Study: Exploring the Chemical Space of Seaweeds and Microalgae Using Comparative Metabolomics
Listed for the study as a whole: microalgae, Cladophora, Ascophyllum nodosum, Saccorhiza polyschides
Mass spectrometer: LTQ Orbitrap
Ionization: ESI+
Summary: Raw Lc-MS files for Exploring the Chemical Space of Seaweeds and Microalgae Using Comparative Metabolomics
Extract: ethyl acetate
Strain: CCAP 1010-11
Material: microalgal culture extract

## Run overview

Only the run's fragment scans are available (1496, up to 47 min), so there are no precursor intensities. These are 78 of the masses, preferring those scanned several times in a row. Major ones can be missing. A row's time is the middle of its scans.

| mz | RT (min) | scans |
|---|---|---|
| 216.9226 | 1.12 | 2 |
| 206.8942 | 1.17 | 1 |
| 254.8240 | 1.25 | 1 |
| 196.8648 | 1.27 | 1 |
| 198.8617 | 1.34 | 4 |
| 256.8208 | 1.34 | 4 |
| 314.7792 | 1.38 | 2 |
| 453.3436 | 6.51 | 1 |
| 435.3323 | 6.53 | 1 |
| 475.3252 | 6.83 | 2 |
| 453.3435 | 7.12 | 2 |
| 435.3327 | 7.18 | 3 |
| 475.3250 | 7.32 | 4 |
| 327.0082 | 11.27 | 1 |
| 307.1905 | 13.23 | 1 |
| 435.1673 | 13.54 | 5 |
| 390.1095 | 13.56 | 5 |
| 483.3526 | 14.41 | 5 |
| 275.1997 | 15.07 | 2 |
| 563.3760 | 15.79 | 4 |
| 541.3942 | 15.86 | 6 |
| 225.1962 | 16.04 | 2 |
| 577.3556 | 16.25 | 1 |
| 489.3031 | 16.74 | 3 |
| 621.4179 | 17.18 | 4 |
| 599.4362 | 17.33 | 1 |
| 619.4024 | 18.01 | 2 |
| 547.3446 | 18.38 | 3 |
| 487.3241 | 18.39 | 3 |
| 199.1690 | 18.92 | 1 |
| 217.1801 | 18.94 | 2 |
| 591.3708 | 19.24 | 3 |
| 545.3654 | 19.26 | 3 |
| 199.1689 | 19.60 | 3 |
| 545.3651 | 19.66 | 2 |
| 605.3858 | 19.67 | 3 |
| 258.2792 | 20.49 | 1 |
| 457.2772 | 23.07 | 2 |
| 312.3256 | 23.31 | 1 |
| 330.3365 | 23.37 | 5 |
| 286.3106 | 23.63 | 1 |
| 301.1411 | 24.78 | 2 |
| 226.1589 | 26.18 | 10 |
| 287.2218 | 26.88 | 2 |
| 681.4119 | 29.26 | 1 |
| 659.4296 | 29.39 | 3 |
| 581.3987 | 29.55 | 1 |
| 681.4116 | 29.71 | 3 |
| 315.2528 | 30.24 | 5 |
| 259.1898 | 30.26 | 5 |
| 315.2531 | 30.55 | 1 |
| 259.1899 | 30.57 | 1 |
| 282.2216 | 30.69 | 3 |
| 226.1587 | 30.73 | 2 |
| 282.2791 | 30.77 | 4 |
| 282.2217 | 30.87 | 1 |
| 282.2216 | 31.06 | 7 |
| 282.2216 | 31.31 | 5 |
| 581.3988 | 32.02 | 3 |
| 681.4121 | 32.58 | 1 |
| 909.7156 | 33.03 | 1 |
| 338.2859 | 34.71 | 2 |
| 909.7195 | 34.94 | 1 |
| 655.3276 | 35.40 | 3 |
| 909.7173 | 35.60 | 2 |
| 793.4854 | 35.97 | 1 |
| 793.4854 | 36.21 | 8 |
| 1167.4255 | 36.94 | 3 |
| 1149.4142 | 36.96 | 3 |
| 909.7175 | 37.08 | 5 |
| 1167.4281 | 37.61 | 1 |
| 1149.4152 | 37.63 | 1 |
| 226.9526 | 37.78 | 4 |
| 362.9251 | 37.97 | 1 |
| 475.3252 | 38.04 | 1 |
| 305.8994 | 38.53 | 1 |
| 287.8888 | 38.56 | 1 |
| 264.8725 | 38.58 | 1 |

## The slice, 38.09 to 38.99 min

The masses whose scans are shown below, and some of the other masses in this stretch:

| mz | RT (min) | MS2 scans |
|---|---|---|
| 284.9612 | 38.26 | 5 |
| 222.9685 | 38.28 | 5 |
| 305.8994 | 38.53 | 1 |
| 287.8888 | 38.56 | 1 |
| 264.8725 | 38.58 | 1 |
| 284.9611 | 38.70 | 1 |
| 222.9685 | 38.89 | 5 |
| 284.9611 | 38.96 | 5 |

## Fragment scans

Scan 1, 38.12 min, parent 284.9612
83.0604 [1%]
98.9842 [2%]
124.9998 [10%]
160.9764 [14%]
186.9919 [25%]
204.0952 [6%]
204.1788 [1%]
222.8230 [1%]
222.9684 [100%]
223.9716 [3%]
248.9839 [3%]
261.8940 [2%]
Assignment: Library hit: Tris(2-chloroethyl) phosphate; C6H12Cl3O4P; [M+H]+; ClCCOP(=O)(OCCCl)OCCCl. Stereochemistry is not determined. (Organic acids and derivatives > Organic phosphoric acids and derivatives).
Peak assignments:
- 248.9839: C6H12Cl2O4P+

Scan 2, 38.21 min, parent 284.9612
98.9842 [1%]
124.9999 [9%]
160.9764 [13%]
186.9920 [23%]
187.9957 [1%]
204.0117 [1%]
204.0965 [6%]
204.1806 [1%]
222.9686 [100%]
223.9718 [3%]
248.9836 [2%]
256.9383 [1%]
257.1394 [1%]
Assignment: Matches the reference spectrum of Tris(2-chloroethyl) phosphate. Formula C6H12Cl3O4P, ion [M+H]+, structure O=P(OCCCl)(OCCCl)OCCCl. Compound class: Organic acids and derivatives / Organic phosphoric acids and derivatives.
Peak assignments:
- 248.9836: C6H12Cl2O4P+

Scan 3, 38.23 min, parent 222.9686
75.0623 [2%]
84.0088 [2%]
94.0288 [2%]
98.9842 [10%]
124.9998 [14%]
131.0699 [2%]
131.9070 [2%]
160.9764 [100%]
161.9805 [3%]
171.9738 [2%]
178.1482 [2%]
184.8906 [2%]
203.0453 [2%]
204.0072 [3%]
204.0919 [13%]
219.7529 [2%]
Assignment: Ion formula C4H10Cl2O4P+; adduct and structure open. Possibly formed in the source.

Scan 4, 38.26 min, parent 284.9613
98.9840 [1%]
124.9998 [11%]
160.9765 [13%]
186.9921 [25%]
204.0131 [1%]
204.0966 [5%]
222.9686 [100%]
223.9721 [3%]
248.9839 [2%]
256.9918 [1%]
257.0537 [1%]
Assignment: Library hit: Tris(2-chloroethyl) phosphate; C6H12Cl3O4P; [M+H]+; O=P(OCCCl)(OCCCl)OCCCl. A positional isomer or stereoisomer could give the same spectrum. Class: Organic acids and derivatives / Organic phosphoric acids and derivatives.
Peak assignments:
- 248.9839: C6H12Cl2O4P+

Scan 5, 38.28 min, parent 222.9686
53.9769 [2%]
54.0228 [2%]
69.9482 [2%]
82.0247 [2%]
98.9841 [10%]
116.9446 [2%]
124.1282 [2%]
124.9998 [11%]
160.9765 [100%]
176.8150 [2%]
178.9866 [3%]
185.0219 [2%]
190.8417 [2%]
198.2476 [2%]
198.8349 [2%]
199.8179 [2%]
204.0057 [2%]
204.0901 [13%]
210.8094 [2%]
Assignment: Ion formula C4H10Cl2O4P+; adduct and structure open. Possibly formed in the source.

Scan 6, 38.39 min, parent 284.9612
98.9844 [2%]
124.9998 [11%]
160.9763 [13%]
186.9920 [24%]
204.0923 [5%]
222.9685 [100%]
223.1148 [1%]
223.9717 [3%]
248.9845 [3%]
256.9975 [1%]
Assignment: Level 2: Tris(2-chloroethyl) phosphate | C6H12Cl3O4P | [M+H]+ | O=P(OCCCl)(OCCCl)OCCCl. (Organic phosphoric acids and derivatives).
Peak assignments:
- 248.9845: C6H12Cl2O4P+

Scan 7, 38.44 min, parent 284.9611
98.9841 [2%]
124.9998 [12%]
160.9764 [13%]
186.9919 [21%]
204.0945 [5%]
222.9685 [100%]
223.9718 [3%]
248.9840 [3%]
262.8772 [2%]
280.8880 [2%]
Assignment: [M+H]+, C6H12Cl3O4P, O=P(OCCCl)(OCCCl)OCCCl, Tris(2-chloroethyl) phosphate [level 2]. (Organic acids and derivatives / Organic phosphoric acids and derivatives).
Peak assignments:
- 248.9840: C6H12Cl2O4P+

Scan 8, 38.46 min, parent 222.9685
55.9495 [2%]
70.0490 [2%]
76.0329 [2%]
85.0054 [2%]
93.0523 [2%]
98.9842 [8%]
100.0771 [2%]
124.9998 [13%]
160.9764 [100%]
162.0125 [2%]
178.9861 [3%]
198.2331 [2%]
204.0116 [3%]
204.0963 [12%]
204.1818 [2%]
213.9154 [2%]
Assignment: Ion formula C4H10Cl2O4P+; adduct and structure open. Possibly formed in the source.

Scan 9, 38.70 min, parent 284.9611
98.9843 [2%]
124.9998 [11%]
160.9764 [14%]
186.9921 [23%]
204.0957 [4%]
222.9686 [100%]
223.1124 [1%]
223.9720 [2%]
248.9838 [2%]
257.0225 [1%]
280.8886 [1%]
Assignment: [M+H]+ of Tris(2-chloroethyl) phosphate (C6H12Cl3O4P); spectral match. O=P(OCCCl)(OCCCl)OCCCl. (Organic acids and derivatives / Organic phosphoric acids and derivatives).
Peak assignments:
- 248.9838: C6H12Cl2O4P+

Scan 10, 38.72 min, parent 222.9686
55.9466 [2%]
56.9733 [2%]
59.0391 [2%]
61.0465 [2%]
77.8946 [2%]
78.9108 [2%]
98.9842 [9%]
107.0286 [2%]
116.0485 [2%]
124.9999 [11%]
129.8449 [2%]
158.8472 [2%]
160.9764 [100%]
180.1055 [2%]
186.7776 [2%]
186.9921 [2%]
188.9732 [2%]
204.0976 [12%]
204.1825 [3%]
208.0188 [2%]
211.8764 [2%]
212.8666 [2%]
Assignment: Ion formula C4H10Cl2O4P+; adduct and structure open. Possibly formed in the source.

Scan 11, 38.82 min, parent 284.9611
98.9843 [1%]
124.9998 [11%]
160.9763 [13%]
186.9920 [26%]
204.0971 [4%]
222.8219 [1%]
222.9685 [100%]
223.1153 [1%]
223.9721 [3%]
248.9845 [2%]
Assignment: C6H12Cl3O4P, seen as [M+H]+. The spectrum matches Tris(2-chloroethyl) phosphate, O=P(OCCCl)(OCCCl)OCCCl (MSI level 2). (Organic phosphoric acids and derivatives).
Peak assignments:
- 248.9845: C6H12Cl2O4P+

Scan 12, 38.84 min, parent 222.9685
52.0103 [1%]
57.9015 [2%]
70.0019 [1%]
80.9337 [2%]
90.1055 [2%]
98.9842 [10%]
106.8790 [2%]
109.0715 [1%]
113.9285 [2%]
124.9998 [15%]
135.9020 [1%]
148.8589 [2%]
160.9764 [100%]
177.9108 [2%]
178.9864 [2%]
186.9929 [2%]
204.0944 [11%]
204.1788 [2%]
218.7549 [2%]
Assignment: Ion formula C4H10Cl2O4P+; adduct and structure open. Possibly formed in the source.

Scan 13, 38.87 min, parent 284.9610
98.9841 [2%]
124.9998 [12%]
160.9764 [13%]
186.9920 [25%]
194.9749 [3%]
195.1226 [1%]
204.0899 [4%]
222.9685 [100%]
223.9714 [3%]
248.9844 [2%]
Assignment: Level 2: Tris(2-chloroethyl) phosphate | C6H12Cl3O4P | [M+H]+ | C(CCl)OP(=O)(OCCCl)OCCCl Stereochemistry is not determined. Class: Organic phosphoric acids and derivatives.
Peak assignments:
- 248.9844: C6H12Cl2O4P+

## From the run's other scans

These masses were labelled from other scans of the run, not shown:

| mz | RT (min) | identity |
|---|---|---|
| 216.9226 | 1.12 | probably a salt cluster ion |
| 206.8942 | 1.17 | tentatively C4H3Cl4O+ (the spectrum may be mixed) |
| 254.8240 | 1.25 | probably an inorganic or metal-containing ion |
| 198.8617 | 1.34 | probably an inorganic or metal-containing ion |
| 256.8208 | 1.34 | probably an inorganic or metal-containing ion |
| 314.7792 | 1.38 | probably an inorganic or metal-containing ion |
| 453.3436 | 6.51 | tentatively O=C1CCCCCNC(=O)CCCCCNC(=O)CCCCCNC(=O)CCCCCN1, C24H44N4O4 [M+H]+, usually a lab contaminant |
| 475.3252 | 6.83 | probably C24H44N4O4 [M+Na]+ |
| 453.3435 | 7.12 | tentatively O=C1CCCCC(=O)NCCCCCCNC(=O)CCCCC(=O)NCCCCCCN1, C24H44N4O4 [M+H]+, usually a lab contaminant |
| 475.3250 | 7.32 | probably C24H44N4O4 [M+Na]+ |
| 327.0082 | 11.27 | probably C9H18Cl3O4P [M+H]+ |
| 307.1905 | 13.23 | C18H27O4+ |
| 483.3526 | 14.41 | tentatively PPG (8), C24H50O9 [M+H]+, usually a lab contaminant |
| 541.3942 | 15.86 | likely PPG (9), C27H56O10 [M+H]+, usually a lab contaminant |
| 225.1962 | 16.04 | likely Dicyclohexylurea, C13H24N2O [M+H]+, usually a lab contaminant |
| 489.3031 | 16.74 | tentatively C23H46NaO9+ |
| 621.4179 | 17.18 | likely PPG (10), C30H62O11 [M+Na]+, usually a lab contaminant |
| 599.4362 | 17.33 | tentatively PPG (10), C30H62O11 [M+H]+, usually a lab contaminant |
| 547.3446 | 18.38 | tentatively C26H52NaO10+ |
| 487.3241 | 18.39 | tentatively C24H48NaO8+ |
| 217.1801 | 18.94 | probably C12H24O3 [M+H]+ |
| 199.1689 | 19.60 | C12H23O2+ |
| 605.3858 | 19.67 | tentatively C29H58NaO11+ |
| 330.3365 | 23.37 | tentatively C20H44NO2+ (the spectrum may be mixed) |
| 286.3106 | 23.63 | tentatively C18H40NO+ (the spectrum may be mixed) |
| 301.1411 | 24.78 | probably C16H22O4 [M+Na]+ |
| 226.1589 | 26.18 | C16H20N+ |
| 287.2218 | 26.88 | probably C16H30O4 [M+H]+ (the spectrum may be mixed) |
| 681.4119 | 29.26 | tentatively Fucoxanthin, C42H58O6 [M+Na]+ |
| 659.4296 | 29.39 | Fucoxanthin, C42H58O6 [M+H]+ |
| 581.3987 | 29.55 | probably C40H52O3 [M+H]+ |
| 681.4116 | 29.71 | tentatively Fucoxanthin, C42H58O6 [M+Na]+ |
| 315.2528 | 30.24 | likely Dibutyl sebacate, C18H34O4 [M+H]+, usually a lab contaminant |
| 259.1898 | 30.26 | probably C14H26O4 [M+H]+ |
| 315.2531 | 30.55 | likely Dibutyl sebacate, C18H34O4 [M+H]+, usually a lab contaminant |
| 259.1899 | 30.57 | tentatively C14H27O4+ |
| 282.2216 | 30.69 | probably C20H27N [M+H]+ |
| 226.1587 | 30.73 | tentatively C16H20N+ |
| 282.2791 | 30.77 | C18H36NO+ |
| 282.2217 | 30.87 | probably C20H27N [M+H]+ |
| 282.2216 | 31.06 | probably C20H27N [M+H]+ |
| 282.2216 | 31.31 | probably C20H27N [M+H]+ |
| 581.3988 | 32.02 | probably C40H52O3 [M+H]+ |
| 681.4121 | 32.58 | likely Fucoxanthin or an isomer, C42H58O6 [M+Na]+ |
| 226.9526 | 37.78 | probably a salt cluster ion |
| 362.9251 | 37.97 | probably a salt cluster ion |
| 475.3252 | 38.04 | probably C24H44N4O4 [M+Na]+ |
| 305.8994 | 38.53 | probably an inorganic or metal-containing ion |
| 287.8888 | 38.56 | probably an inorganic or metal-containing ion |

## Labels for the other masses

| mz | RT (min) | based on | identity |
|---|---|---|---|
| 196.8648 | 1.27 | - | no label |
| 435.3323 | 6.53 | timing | probably [M+H-H2O]+ of the molecule that gives 453.3436 (tentatively O=C1CCCCCNC(=O)CCCCCNC(=O)CCCCCNC(=O)CCCCCN1), usually a lab contaminant |
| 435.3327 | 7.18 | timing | probably [M+H-H2O]+ of the molecule that gives 453.3435 (tentatively O=C1CCCCC(=O)NCCCCCCNC(=O)CCCCC(=O)NCCCCCCN1), usually a lab contaminant |
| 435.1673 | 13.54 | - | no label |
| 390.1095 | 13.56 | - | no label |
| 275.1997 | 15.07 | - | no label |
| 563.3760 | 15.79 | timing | probably [M+Na]+ of the molecule that gives 541.3942 (likely PPG (9)), usually a lab contaminant |
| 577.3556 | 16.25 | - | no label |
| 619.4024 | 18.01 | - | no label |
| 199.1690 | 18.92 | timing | probably [M+H-H2O]+ of the molecule that gives 217.1801 (C12H24O3) |
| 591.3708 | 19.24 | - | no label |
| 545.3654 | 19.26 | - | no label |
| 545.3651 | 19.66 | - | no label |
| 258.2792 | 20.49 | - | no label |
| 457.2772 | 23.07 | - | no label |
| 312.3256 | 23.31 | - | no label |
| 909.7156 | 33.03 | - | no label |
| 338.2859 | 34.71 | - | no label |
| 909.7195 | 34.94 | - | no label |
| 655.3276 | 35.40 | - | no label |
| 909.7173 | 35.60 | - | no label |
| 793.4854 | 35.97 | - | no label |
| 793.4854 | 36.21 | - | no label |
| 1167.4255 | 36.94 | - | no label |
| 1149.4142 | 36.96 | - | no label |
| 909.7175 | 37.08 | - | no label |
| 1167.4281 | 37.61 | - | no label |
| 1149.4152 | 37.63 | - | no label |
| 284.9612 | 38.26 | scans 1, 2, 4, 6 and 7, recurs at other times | putatively Tris(2-chloroethyl) phosphate, C6H12Cl3O4P [M+H]+, usually a lab contaminant (perhaps background, or a peak's tail) |
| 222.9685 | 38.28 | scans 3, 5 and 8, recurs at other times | probably C4H10Cl2O4P+ (perhaps background, or a peak's tail) |
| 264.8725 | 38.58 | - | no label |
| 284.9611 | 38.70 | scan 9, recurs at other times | putatively Tris(2-chloroethyl) phosphate, C6H12Cl3O4P [M+H]+, usually a lab contaminant (perhaps background, or a peak's tail) |
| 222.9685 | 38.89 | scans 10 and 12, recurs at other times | probably C4H10Cl2O4P+ (perhaps background, or a peak's tail) |
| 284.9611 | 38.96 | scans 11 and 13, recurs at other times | putatively Tris(2-chloroethyl) phosphate, C6H12Cl3O4P [M+H]+, usually a lab contaminant (perhaps background, or a peak's tail) |

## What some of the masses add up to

- At 6.51 min, 2 masses probably come from one molecule, tentatively O=C1CCCCCNC(=O)CCCCCNC(=O)CCCCCNC(=O)CCCCCN1 (C24H44N4O4), usually a lab contaminant: 453.3436 [M+H]+ and 435.3323 [M+H-H2O]+.
- At 7.12 min, 2 masses probably come from one molecule, tentatively O=C1CCCCC(=O)NCCCCCCNC(=O)CCCCC(=O)NCCCCCCN1 (C24H44N4O4), usually a lab contaminant: 453.3435 [M+H]+ and 435.3327 [M+H-H2O]+.
- At 15.86 min, 2 masses probably come from one molecule, likely PPG (9) (C27H56O10), usually a lab contaminant: 541.3942 [M+H]+ and 563.3760 [M+Na]+.
- At 18.94 min, 2 masses probably come from one molecule, C12H24O3: 217.1801 [M+H]+ and 199.1690 [M+H-H2O]+.